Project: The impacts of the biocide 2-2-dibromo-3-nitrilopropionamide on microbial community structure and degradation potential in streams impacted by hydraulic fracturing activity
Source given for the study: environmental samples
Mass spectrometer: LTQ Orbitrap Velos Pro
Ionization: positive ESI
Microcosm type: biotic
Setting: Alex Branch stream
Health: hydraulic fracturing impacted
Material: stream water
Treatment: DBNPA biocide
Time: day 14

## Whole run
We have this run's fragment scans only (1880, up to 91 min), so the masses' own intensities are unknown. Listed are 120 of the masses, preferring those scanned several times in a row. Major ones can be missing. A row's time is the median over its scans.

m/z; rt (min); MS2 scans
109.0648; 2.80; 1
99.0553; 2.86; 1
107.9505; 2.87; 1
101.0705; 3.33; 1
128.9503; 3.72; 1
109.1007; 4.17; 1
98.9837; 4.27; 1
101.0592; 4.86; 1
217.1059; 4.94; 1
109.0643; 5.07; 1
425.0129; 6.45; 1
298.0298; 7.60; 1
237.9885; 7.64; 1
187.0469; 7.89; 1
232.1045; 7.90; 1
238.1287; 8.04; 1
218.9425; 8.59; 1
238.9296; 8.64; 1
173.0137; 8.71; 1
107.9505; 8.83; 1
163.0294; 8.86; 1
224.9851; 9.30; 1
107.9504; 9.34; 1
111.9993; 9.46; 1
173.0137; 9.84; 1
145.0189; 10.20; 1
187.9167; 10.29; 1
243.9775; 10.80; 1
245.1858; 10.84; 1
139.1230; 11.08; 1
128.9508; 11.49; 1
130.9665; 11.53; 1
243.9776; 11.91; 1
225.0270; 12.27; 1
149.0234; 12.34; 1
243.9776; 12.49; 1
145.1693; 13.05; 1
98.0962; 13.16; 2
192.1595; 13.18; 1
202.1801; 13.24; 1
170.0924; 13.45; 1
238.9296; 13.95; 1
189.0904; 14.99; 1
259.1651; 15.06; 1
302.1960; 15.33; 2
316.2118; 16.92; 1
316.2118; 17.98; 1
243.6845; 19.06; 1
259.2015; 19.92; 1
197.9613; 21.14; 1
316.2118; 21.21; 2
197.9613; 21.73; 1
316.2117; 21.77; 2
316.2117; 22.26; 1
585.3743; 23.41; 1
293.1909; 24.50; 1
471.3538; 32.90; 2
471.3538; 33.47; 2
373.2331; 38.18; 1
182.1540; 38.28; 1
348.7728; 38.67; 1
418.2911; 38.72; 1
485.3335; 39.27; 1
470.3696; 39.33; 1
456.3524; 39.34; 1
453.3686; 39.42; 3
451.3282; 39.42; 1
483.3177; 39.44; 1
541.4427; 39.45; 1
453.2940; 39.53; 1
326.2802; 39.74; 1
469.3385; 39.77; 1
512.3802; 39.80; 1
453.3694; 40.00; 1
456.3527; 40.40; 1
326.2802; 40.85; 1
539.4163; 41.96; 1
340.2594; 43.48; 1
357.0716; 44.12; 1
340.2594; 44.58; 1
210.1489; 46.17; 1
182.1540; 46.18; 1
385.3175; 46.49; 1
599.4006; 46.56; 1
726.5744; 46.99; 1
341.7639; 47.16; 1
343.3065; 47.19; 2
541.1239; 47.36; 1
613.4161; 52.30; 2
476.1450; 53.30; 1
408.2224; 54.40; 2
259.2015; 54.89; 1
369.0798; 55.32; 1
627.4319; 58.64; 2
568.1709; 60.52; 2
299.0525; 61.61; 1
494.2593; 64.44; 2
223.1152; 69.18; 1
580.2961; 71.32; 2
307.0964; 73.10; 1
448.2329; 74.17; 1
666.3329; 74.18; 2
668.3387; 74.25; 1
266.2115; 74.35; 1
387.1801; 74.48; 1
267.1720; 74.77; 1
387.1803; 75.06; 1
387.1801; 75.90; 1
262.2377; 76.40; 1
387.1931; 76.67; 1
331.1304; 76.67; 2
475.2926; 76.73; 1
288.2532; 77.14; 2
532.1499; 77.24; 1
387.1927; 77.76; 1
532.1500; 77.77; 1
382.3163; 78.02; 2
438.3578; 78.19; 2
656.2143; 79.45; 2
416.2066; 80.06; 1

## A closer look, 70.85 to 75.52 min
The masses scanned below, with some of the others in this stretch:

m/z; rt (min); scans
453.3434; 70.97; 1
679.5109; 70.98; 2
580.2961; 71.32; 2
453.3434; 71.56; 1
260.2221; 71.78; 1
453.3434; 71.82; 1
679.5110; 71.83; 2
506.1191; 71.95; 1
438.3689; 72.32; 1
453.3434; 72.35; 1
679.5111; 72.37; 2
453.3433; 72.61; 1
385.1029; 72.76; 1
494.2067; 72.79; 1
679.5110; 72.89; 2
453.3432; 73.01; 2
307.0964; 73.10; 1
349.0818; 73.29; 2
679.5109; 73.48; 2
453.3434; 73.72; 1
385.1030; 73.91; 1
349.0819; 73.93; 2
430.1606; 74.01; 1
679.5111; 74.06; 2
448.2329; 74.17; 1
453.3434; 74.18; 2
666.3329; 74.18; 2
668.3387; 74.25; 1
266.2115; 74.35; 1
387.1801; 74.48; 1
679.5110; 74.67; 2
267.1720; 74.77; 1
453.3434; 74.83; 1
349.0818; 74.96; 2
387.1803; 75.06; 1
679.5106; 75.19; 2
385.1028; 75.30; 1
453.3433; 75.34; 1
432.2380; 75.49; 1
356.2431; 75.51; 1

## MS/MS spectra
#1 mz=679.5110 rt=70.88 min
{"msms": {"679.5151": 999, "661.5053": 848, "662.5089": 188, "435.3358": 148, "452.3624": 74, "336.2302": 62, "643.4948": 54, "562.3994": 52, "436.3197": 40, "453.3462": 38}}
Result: Tentatively O=C1CCCCC(=O)NCCCCCCNC(=O)CCCCC(=O)NCCCCCCNC(=O)CCCCC(=O)NCCCCCCN1 (C36H66N6O6, [M+H]+). (p = 0.64).
Possible structures for C36H66N6O6 [M+H]+ (probability):
0.64 O=C1CCCCC(=O)NCCCCCCNC(=O)CCCCC(=O)NCCCCCCNC(=O)CCCCC(=O)NCCCCCCN1
0.36 other
Peak formulas, by exact mass:
679.5151 precursor
661.5053 C36H65N6O5+
643.4948 C36H63N6O4+
453.3462 C24H45N4O4+
452.3624 C24H46N5O3+
436.3197 C24H42N3O4+
435.3358 C24H43N4O3+

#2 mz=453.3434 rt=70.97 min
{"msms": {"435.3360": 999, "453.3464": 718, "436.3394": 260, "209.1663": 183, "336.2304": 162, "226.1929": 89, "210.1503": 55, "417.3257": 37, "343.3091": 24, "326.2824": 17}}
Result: Tentatively O=C1CCCCC(=O)NCCCCCCNC(=O)CCCCC(=O)NCCCCCCN1 (C24H44N4O4, [M+H]+). (p = 0.65).
Possible structures for C24H44N4O4 [M+H]+ (probability):
0.65 O=C1CCCCC(=O)NCCCCCCNC(=O)CCCCC(=O)NCCCCCCN1
0.08 O=C1CCCCCNC(=O)CCCCCNC(=O)CCCCCNC(=O)CCCCCN1
0.27 other
Peak formulas, by exact mass:
453.3464 precursor
435.3360 C24H43N4O3+
210.1503 C12H20NO2+
209.1663 C12H21N2O+

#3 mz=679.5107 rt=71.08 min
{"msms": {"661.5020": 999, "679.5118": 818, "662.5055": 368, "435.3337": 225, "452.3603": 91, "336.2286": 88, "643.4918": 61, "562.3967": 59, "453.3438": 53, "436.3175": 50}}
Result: Tentatively O=C1CCCCC(=O)NCCCCCCNC(=O)CCCCC(=O)NCCCCCCNC(=O)CCCCC(=O)NCCCCCCN1 (C36H66N6O6, [M+H]+). (p = 0.63).
Possible structures for C36H66N6O6 [M+H]+ (probability):
0.63 O=C1CCCCC(=O)NCCCCCCNC(=O)CCCCC(=O)NCCCCCCNC(=O)CCCCC(=O)NCCCCCCN1
0.37 other
Peak formulas, by exact mass:
679.5118 precursor
661.5020 C36H65N6O5+
643.4918 C36H63N6O4+
562.3967 C30H52N5O5+
453.3438 C24H45N4O4+
452.3603 C24H46N5O3+
436.3175 C24H42N3O4+
435.3337 C24H43N4O3+
336.2286 C18H30N3O3+

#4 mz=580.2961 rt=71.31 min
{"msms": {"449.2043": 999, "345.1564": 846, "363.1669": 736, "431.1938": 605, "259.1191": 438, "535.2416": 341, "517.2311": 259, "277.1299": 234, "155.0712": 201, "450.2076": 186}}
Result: Tentative composition C26H46NO13+. (p = 0.88).
Peak formulas, by exact mass:
535.2416 C24H39O13+
517.2311 C24H37O12+
363.1669 C16H27O9+
345.1564 C16H25O8+
277.1299 C12H21O7+
259.1191 C12H19O6+
155.0712 C8H11O3+

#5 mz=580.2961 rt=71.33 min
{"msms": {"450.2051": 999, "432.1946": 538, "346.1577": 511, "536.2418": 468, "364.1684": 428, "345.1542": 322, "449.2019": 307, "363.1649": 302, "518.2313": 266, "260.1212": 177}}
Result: Tentative composition C26H46NO13+. This scan alone may not settle the call.

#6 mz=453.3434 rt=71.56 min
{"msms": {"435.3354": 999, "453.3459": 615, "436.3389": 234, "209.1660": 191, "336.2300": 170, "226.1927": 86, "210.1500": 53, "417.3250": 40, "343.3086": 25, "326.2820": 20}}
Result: Tentatively O=C1CCCCC(=O)NCCCCCCNC(=O)CCCCC(=O)NCCCCCCN1 (C24H44N4O4, [M+H]+). (p = 0.65).
Possible structures for C24H44N4O4 [M+H]+ (probability):
0.65 O=C1CCCCC(=O)NCCCCCCNC(=O)CCCCC(=O)NCCCCCCN1
0.08 O=C1CCCCCNC(=O)CCCCCNC(=O)CCCCCNC(=O)CCCCCN1
0.27 other
Peak formulas, by exact mass:
453.3459 precursor
435.3354 C24H43N4O3+
210.1500 C12H20NO2+
209.1660 C12H21N2O+

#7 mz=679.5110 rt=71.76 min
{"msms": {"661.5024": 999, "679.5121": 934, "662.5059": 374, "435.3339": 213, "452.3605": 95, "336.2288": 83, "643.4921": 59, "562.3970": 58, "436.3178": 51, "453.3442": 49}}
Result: Tentatively O=C1CCCCC(=O)NCCCCCCNC(=O)CCCCC(=O)NCCCCCCNC(=O)CCCCC(=O)NCCCCCCN1 (C36H66N6O6, [M+H]+). (p = 0.63).
Possible structures for C36H66N6O6 [M+H]+ (probability):
0.63 O=C1CCCCC(=O)NCCCCCCNC(=O)CCCCC(=O)NCCCCCCNC(=O)CCCCC(=O)NCCCCCCN1
0.37 other
Peak formulas, by exact mass:
679.5121 precursor
661.5024 C36H65N6O5+
643.4921 C36H63N6O4+
562.3970 C30H52N5O5+
453.3442 C24H45N4O4+
452.3605 C24H46N5O3+
436.3178 C24H42N3O4+
435.3339 C24H43N4O3+
336.2288 C18H30N3O3+

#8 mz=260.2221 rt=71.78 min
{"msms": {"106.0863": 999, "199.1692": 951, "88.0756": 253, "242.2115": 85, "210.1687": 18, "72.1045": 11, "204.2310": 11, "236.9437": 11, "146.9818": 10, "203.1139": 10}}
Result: Tentatively N,N-bis(2-hydroxyethyl)decanamide, CCCCCCCCCC(=O)N(CCO)CCO or a related isomer (C14H29NO3, [M+H]+). (p = 0.53). Class: Fatty Acyls.
Possible structures for C14H29NO3 [M+H]+ (probability):
0.45 N,N-bis(2-hydroxyethyl)decanamide, CCCCCCCCCC(=O)N(CCO)CCO
0.55 other
Peak formulas, by exact mass:
242.2115 C14H28NO2+
199.1692 C12H23O2+
106.0863 C4H12NO2+
88.0756 C4H10NO+

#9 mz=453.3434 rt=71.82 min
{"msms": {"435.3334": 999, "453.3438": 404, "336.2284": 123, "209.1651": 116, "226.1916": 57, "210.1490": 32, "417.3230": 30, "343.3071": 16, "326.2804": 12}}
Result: Tentatively O=C1CCCCC(=O)NCCCCCCNC(=O)CCCCC(=O)NCCCCCCN1 (C24H44N4O4, [M+H]+). (p = 0.64).
Possible structures for C24H44N4O4 [M+H]+ (probability):
0.64 O=C1CCCCC(=O)NCCCCCCNC(=O)CCCCC(=O)NCCCCCCN1
0.08 O=C1CCCCCNC(=O)CCCCCNC(=O)CCCCCNC(=O)CCCCCN1
0.28 other
Peak formulas, by exact mass:
453.3438 precursor
435.3334 C24H43N4O3+
336.2284 C18H30N3O3+
226.1916 C12H24N3O+
209.1651 C12H21N2O+

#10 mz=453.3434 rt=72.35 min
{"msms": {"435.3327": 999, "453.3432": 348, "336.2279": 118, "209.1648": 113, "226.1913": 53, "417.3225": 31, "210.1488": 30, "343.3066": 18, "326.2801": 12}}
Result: Tentatively O=C1CCCCC(=O)NCCCCCCNC(=O)CCCCC(=O)NCCCCCCN1 (C24H44N4O4, [M+H]+). (p = 0.64).
Possible structures for C24H44N4O4 [M+H]+ (probability):
0.64 O=C1CCCCC(=O)NCCCCCCNC(=O)CCCCC(=O)NCCCCCCN1
0.08 O=C1CCCCCNC(=O)CCCCCNC(=O)CCCCCNC(=O)CCCCCN1
0.28 other
Peak formulas, by exact mass:
453.3432 precursor
435.3327 C24H43N4O3+
336.2279 C18H30N3O3+
226.1913 C12H24N3O+
209.1648 C12H21N2O+

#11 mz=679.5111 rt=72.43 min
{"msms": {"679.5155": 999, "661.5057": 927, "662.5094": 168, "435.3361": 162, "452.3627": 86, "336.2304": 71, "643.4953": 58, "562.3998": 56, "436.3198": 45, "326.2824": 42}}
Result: Tentatively O=C1CCCCC(=O)NCCCCCCNC(=O)CCCCC(=O)NCCCCCCNC(=O)CCCCC(=O)NCCCCCCN1 (C36H66N6O6, [M+H]+). (p = 0.64).
Possible structures for C36H66N6O6 [M+H]+ (probability):
0.64 O=C1CCCCC(=O)NCCCCCCNC(=O)CCCCC(=O)NCCCCCCNC(=O)CCCCC(=O)NCCCCCCN1
0.36 other
Peak formulas, by exact mass:
679.5155 precursor
661.5057 C36H65N6O5+
452.3627 C24H46N5O3+
436.3198 C24H42N3O4+
435.3361 C26H45NO4+•

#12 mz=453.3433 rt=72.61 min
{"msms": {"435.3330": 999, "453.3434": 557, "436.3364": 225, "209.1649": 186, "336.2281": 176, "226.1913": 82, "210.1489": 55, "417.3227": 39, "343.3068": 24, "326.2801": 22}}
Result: Tentatively O=C1CCCCC(=O)NCCCCCCNC(=O)CCCCC(=O)NCCCCCCN1 (C24H44N4O4, [M+H]+). (p = 0.65).
Possible structures for C24H44N4O4 [M+H]+ (probability):
0.65 O=C1CCCCC(=O)NCCCCCCNC(=O)CCCCC(=O)NCCCCCCN1
0.08 O=C1CCCCCNC(=O)CCCCCNC(=O)CCCCCNC(=O)CCCCCN1
0.27 other
Peak formulas, by exact mass:
453.3434 precursor
435.3330 C24H43N4O3+
336.2281 C18H30N3O3+
226.1913 C12H24N3O+
210.1489 C12H20NO2+
209.1649 C12H21N2O+

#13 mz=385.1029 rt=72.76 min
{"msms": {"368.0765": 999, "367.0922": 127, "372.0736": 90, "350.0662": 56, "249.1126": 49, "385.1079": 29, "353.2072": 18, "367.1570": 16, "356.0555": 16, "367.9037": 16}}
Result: Tentative composition C19H17N2O7+. (p = 0.61).
Possible structures for C19H16N2O7 [M+H]+ (probability):
0.48 NC(=O)C1=C(O)C2(O)C(=O)c3c(cc4cccc(O)c4c3O)CC2C(N)C1=O
0.52 other
Peak formulas, by exact mass:
368.0765 C19H14NO7+
367.0922 C19H15N2O6+
350.0662 C19H12NO6+

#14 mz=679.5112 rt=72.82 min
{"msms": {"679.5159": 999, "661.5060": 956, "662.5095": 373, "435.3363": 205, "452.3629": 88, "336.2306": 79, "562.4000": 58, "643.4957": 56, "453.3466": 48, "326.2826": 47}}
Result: Tentative composition C36H67N6O6+.

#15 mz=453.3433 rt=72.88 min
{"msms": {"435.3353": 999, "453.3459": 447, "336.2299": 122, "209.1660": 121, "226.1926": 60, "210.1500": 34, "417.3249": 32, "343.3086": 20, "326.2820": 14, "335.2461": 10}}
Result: Tentatively O=C1CCCCC(=O)NCCCCCCNC(=O)CCCCC(=O)NCCCCCCN1 (C24H44N4O4, [M+H]+). (p = 0.64).
Possible structures for C24H44N4O4 [M+H]+ (probability):
0.64 O=C1CCCCC(=O)NCCCCCCNC(=O)CCCCC(=O)NCCCCCCN1
0.08 O=C1CCCCCNC(=O)CCCCCNC(=O)CCCCCNC(=O)CCCCCN1
0.28 other
Peak formulas, by exact mass:
453.3459 precursor
435.3353 C24H43N4O3+
209.1660 C12H21N2O+

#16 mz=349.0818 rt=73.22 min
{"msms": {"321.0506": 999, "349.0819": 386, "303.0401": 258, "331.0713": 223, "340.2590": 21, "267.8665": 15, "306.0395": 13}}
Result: Losses from the precursor: H2O to 331.0713, C2H4 to 321.0506, C2H6O to 303.0401. Tentative formulas, best first: C19H13N2O5+, score 0.66; C17H18O6P+, score 0.19. Top candidate: [M+H]+ of C19H12N2O5. If C19H13N2O5+: assigned ions: 331.0713 C19H11N2O4+, 321.0506 C17H9N2O5+. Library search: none.

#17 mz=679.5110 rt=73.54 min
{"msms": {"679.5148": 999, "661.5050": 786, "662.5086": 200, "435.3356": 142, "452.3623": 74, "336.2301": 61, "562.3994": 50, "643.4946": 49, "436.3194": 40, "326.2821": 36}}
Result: Tentatively O=C1CCCCC(=O)NCCCCCCNC(=O)CCCCC(=O)NCCCCCCNC(=O)CCCCC(=O)NCCCCCCN1 (C36H66N6O6, [M+H]+). (p = 0.64).
Possible structures for C36H66N6O6 [M+H]+ (probability):
0.64 O=C1CCCCC(=O)NCCCCCCNC(=O)CCCCC(=O)NCCCCCCNC(=O)CCCCC(=O)NCCCCCCN1
0.36 other
Peak formulas, by exact mass:
679.5148 precursor
661.5050 C36H65N6O5+
643.4946 C36H63N6O4+
452.3623 C24H46N5O3+
436.3194 C24H42N3O4+
435.3356 C24H43N4O3+

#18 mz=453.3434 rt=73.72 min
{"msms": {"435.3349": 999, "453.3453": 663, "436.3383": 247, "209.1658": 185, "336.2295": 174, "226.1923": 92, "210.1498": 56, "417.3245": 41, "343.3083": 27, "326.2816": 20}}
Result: Tentatively O=C1CCCCC(=O)NCCCCCCNC(=O)CCCCC(=O)NCCCCCCN1 (C24H44N4O4, [M+H]+). (p = 0.65). Class: Lactams.
Possible structures for C24H44N4O4 [M+H]+ (probability):
0.65 O=C1CCCCC(=O)NCCCCCCNC(=O)CCCCC(=O)NCCCCCCN1
0.08 O=C1CCCCCNC(=O)CCCCCNC(=O)CCCCCNC(=O)CCCCCN1
0.27 other
Peak formulas, by exact mass:
453.3453 precursor
435.3349 C24H43N4O3+
417.3245 C24H41N4O2+
226.1923 C12H24N3O+
210.1498 C12H20NO2+
209.1658 C12H21N2O+

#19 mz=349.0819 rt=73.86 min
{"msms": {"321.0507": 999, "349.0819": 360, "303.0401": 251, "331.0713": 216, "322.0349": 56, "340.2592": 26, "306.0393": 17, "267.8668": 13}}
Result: Losses from the precursor: H2O to 331.0713, C2H4 to 321.0507, C2H6O to 303.0401. Tentative formulas, best first: C19H13N2O5+, score 0.63; C17H18O6P+, score 0.23. Top candidate: [M+H]+ of C19H12N2O5. If C19H13N2O5+: peaks explained: 331.0713 C19H11N2O4+, 321.0507 C17H9N2O5+. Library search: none.

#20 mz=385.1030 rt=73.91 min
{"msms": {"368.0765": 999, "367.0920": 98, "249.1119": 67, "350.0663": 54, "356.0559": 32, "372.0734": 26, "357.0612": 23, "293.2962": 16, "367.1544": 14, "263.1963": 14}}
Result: Tentative composition C19H17N2O7+. (p = 0.61).
Possible structures for C19H16N2O7 [M+H]+ (probability):
0.48 NC(=O)C1=C(O)C2(O)C(=O)c3c(cc4cccc(O)c4c3O)CC2C(N)C1=O
0.52 other
Peak formulas, by exact mass:
368.0765 C19H14NO7+
367.0920 C19H15N2O6+
350.0663 C19H12NO6+

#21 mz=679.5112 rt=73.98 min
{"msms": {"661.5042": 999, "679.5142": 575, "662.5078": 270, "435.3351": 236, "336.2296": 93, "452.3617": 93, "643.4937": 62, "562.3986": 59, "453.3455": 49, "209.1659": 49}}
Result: Tentatively O=C1CCCCC(=O)NCCCCCCNC(=O)CCCCC(=O)NCCCCCCNC(=O)CCCCC(=O)NCCCCCCN1 (C36H66N6O6, [M+H]+). (p = 0.64).
Possible structures for C36H66N6O6 [M+H]+ (probability):
0.64 O=C1CCCCC(=O)NCCCCCCNC(=O)CCCCC(=O)NCCCCCCNC(=O)CCCCC(=O)NCCCCCCN1
0.36 other
Peak formulas, by exact mass:
679.5142 precursor
661.5042 C36H65N6O5+
643.4937 C36H63N6O4+
562.3986 C30H52N5O5+
453.3455 C24H45N4O4+
452.3617 C24H46N5O3+
435.3351 C24H43N4O3+
209.1659 C12H21N2O+

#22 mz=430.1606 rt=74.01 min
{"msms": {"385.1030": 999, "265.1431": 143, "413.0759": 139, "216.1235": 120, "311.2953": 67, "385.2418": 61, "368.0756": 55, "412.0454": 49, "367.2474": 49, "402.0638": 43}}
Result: Tentative composition C21H24N3O7+. (p = 0.51).
Possible structures for C21H23N3O7 [M+H]+ (probability):
0.20 Amicycline, CN(C)C1C(=O)C(C(N)=O)=C(O)C2(O)C(=O)C3=C(O)c4c(ccc(N)c4O)CC3CC12
0.80 other
Peak formulas, by exact mass:
385.1030 C19H17N2O7+
265.1431 C15H21O4+
216.1235 C10H18NO4+

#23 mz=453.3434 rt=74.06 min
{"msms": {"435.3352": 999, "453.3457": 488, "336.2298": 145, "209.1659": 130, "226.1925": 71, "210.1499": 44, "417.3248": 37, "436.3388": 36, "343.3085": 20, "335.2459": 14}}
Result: Tentatively O=C1CCCCC(=O)NCCCCCCNC(=O)CCCCC(=O)NCCCCCCN1 (C24H44N4O4, [M+H]+). (p = 0.65). Class: Lactams.
Possible structures for C24H44N4O4 [M+H]+ (probability):
0.65 O=C1CCCCC(=O)NCCCCCCNC(=O)CCCCC(=O)NCCCCCCN1
0.08 O=C1CCCCCNC(=O)CCCCCNC(=O)CCCCCNC(=O)CCCCCN1
0.27 other
Peak formulas, by exact mass:
453.3457 precursor
435.3352 C24H43N4O3+
210.1499 C12H20NO2+
209.1659 C12H21N2O+

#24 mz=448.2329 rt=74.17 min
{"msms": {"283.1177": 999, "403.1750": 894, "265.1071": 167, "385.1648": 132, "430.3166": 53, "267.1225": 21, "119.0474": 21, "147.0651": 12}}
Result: Losses from the precursor: C2H7N to 403.1750. Tentative formulas, best first: C24H34NO7+, score 0.56. If C24H34NO7+: assigned product ions: 403.1750 C22H27O7+, 385.1648 C22H25O6+, 283.1177 C14H19O6+, 265.1071 C14H17O5+. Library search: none.

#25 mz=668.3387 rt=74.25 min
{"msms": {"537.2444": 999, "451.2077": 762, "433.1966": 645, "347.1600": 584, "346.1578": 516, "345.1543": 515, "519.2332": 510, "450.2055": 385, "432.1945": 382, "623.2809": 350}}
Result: Tentative composition C30H52NO15+. What was isolated is the M+2 isotope of that ion. (p = 0.74)

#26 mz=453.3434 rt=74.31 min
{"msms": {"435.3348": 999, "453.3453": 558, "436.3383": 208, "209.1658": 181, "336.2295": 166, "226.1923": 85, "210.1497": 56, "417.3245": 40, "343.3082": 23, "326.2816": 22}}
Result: Tentatively O=C1CCCCC(=O)NCCCCCCNC(=O)CCCCC(=O)NCCCCCCN1 (C24H44N4O4, [M+H]+). (p = 0.65).
Possible structures for C24H44N4O4 [M+H]+ (probability):
0.65 O=C1CCCCC(=O)NCCCCCCNC(=O)CCCCC(=O)NCCCCCCN1
0.08 O=C1CCCCCNC(=O)CCCCCNC(=O)CCCCCNC(=O)CCCCCN1
0.27 other
Peak formulas, by exact mass:
453.3453 precursor
435.3348 C24H43N4O3+
226.1923 C12H24N3O+
210.1497 C12H20NO2+
209.1658 C12H21N2O+

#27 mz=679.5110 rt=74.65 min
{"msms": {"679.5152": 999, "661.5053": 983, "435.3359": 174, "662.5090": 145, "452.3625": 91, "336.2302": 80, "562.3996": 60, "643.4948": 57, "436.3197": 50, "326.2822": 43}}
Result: Tentatively O=C1CCCCC(=O)NCCCCCCNC(=O)CCCCC(=O)NCCCCCCNC(=O)CCCCC(=O)NCCCCCCN1 (C36H66N6O6, [M+H]+). (p = 0.64).
Possible structures for C36H66N6O6 [M+H]+ (probability):
0.64 O=C1CCCCC(=O)NCCCCCCNC(=O)CCCCC(=O)NCCCCCCNC(=O)CCCCC(=O)NCCCCCCN1
0.36 other
Peak formulas, by exact mass:
679.5152 precursor
661.5053 C36H65N6O5+
643.4948 C36H63N6O4+
452.3625 C24H46N5O3+
436.3197 C24H42N3O4+
435.3359 C24H43N4O3+

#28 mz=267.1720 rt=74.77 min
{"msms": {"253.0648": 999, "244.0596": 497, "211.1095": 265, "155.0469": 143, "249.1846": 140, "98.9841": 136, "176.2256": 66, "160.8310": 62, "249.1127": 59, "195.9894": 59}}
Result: C12H28O4P+; most likely C12H27O4P as [M+H]+. No structure assigned. Some main peaks are unassigned, so the spectrum may be mixed.

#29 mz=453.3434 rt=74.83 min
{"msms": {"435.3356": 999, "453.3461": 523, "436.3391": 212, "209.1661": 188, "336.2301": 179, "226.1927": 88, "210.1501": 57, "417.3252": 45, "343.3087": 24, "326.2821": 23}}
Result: Tentatively O=C1CCCCC(=O)NCCCCCCNC(=O)CCCCC(=O)NCCCCCCN1 (C24H44N4O4, [M+H]+). (p = 0.65).
Possible structures for C24H44N4O4 [M+H]+ (probability):
0.65 O=C1CCCCC(=O)NCCCCCCNC(=O)CCCCC(=O)NCCCCCCN1
0.08 O=C1CCCCCNC(=O)CCCCCNC(=O)CCCCCNC(=O)CCCCCN1
0.27 other
Peak formulas, by exact mass:
453.3461 precursor
435.3356 C24H43N4O3+
417.3252 C24H41N4O2+
210.1501 C12H20NO2+
209.1661 C12H21N2O+

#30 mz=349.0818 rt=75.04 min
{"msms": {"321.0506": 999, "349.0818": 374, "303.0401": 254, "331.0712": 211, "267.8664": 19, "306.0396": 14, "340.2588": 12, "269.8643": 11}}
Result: Losses from the precursor: H2O to 331.0712, C2H4 to 321.0506, C2H6O to 303.0401. Tentative formulas, best first: C19H13N2O5+, score 0.67; C17H18O6P+, score 0.19. Top candidate: [M+H]+ of C19H12N2O5. If C19H13N2O5+: assigned ions: 331.0712 C19H11N2O4+, 321.0506 C17H9N2O5+. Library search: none.

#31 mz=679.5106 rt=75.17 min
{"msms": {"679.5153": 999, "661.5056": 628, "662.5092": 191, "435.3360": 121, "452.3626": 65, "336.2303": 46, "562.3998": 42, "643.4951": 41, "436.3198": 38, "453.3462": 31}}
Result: Tentatively O=C1CCCCC(=O)NCCCCCCNC(=O)CCCCC(=O)NCCCCCCNC(=O)CCCCC(=O)NCCCCCCN1 (C36H66N6O6, [M+H]+). (p = 0.63).
Possible structures for C36H66N6O6 [M+H]+ (probability):
0.63 O=C1CCCCC(=O)NCCCCCCNC(=O)CCCCC(=O)NCCCCCCNC(=O)CCCCC(=O)NCCCCCCN1
0.37 other
Peak formulas, by exact mass:
679.5153 precursor
661.5056 C36H65N6O5+
453.3462 C24H45N4O4+
452.3626 C24H46N5O3+
436.3198 C24H42N3O4+
435.3360 C24H43N4O3+

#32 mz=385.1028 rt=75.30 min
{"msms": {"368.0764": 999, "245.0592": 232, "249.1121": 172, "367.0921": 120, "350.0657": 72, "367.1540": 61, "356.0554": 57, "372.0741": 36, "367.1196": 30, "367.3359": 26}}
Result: Tentative composition C19H17N2O7+. (p = 0.61).
Possible structures for C19H16N2O7 [M+H]+ (probability):
0.48 NC(=O)C1=C(O)C2(O)C(=O)c3c(cc4cccc(O)c4c3O)CC2C(N)C1=O
0.52 other
Peak formulas, by exact mass:
368.0764 C19H14NO7+
367.0921 C19H15N2O6+
350.0657 C19H12NO6+
245.0592 C17H9O2+

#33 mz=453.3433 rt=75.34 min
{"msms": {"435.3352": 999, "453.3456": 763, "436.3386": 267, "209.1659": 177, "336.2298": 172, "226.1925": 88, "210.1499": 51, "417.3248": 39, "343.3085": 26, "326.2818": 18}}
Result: Tentatively O=C1CCCCC(=O)NCCCCCCNC(=O)CCCCC(=O)NCCCCCCN1 (C24H44N4O4, [M+H]+). (p = 0.65).
Possible structures for C24H44N4O4 [M+H]+ (probability):
0.65 O=C1CCCCC(=O)NCCCCCCNC(=O)CCCCC(=O)NCCCCCCN1
0.08 O=C1CCCCCNC(=O)CCCCCNC(=O)CCCCCNC(=O)CCCCCN1
0.27 other
Peak formulas, by exact mass:
453.3456 precursor
435.3352 C24H43N4O3+
210.1499 C12H20NO2+
209.1659 C12H21N2O+

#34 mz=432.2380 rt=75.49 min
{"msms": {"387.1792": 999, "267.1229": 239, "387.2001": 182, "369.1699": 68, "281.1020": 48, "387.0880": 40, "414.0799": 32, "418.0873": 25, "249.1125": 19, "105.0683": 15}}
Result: Losses from the precursor: C2H7N to 387.1792. Tentative formulas, best first: C24H34NO6+, score 0.48. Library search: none.

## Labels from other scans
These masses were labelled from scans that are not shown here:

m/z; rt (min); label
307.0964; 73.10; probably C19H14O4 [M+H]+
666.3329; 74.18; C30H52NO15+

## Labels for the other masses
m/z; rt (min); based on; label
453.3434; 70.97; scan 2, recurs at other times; tentatively O=C1CCCCC(=O)NCCCCCCNC(=O)CCCCC(=O)NCCCCCCN1, C24H44N4O4 [M+H]+, usually a lab contaminant (perhaps background, or a peak's tail)
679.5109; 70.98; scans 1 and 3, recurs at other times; tentatively O=C1CCCCC(=O)NCCCCCCNC(=O)CCCCC(=O)NCCCCCCNC(=O)CCCCC(=O)NCCCCCCN1, C36H66N6O6 [M+H]+, usually a lab contaminant (perhaps background, or a peak's tail)
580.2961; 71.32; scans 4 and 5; tentatively C26H46NO13+
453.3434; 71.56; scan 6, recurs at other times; tentatively O=C1CCCCC(=O)NCCCCCCNC(=O)CCCCC(=O)NCCCCCCN1, C24H44N4O4 [M+H]+, usually a lab contaminant (perhaps background, or a peak's tail)
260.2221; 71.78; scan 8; tentatively N,N-bis(2-hydroxyethyl)decanamide or an isomer, C14H29NO3 [M+H]+, usually a lab contaminant
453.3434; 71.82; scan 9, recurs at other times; tentatively O=C1CCCCC(=O)NCCCCCCNC(=O)CCCCC(=O)NCCCCCCN1, C24H44N4O4 [M+H]+, usually a lab contaminant (perhaps background, or a peak's tail)
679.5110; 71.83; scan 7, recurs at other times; tentatively O=C1CCCCC(=O)NCCCCCCNC(=O)CCCCC(=O)NCCCCCCNC(=O)CCCCC(=O)NCCCCCCN1, C36H66N6O6 [M+H]+, usually a lab contaminant (perhaps background, or a peak's tail)
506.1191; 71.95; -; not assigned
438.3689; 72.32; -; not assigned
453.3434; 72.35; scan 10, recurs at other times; tentatively O=C1CCCCC(=O)NCCCCCCNC(=O)CCCCC(=O)NCCCCCCN1, C24H44N4O4 [M+H]+, usually a lab contaminant (perhaps background, or a peak's tail)
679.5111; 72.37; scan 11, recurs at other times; tentatively O=C1CCCCC(=O)NCCCCCCNC(=O)CCCCC(=O)NCCCCCCNC(=O)CCCCC(=O)NCCCCCCN1, C36H66N6O6 [M+H]+, usually a lab contaminant (perhaps background, or a peak's tail)
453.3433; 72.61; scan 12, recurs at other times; tentatively O=C1CCCCC(=O)NCCCCCCNC(=O)CCCCC(=O)NCCCCCCN1, C24H44N4O4 [M+H]+, usually a lab contaminant (perhaps background, or a peak's tail)
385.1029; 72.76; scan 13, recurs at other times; tentatively C19H17N2O7+ (perhaps background, or a peak's tail)
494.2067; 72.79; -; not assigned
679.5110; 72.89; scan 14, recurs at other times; tentatively C36H67N6O6+ (perhaps background, or a peak's tail)
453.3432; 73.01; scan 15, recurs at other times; tentatively O=C1CCCCC(=O)NCCCCCCNC(=O)CCCCC(=O)NCCCCCCN1, C24H44N4O4 [M+H]+, usually a lab contaminant (perhaps background, or a peak's tail)
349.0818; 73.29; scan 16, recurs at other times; not assigned (perhaps background, or a peak's tail)
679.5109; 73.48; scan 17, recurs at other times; tentatively O=C1CCCCC(=O)NCCCCCCNC(=O)CCCCC(=O)NCCCCCCNC(=O)CCCCC(=O)NCCCCCCN1, C36H66N6O6 [M+H]+, usually a lab contaminant (perhaps background, or a peak's tail)
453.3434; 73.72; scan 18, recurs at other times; tentatively O=C1CCCCC(=O)NCCCCCCNC(=O)CCCCC(=O)NCCCCCCN1, C24H44N4O4 [M+H]+, usually a lab contaminant (perhaps background, or a peak's tail)
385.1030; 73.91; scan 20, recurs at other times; tentatively C19H17N2O7+ (perhaps background, or a peak's tail)
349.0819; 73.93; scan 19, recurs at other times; not assigned (perhaps background, or a peak's tail)
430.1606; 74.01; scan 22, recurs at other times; tentatively C21H24N3O7+ (perhaps background, or a peak's tail)
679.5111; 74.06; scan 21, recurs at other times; tentatively O=C1CCCCC(=O)NCCCCCCNC(=O)CCCCC(=O)NCCCCCCNC(=O)CCCCC(=O)NCCCCCCN1, C36H66N6O6 [M+H]+, usually a lab contaminant (perhaps background, or a peak's tail)
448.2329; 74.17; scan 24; not assigned
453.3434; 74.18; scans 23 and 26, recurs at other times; tentatively O=C1CCCCC(=O)NCCCCCCNC(=O)CCCCC(=O)NCCCCCCN1, C24H44N4O4 [M+H]+, usually a lab contaminant (perhaps background, or a peak's tail)
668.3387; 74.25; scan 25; perhaps an isotope peak of C30H52NO15+
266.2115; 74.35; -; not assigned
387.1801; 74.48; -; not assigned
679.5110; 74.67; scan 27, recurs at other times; tentatively O=C1CCCCC(=O)NCCCCCCNC(=O)CCCCC(=O)NCCCCCCNC(=O)CCCCC(=O)NCCCCCCN1, C36H66N6O6 [M+H]+, usually a lab contaminant (perhaps background, or a peak's tail)
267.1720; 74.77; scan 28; probably C12H27O4P [M+H]+ (the spectrum may be mixed)
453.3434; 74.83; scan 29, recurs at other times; tentatively O=C1CCCCC(=O)NCCCCCCNC(=O)CCCCC(=O)NCCCCCCN1, C24H44N4O4 [M+H]+, usually a lab contaminant (perhaps background, or a peak's tail)
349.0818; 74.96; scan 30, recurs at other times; not assigned (perhaps background, or a peak's tail)
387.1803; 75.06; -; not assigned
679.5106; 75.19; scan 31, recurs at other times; tentatively O=C1CCCCC(=O)NCCCCCCNC(=O)CCCCC(=O)NCCCCCCNC(=O)CCCCC(=O)NCCCCCCN1, C36H66N6O6 [M+H]+, usually a lab contaminant (perhaps background, or a peak's tail)
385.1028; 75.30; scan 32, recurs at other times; tentatively C19H17N2O7+ (perhaps background, or a peak's tail)
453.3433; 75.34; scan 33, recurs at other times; tentatively O=C1CCCCC(=O)NCCCCCCNC(=O)CCCCC(=O)NCCCCCCN1, C24H44N4O4 [M+H]+, usually a lab contaminant (perhaps background, or a peak's tail)
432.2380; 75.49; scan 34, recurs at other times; not assigned (perhaps background, or a peak's tail)
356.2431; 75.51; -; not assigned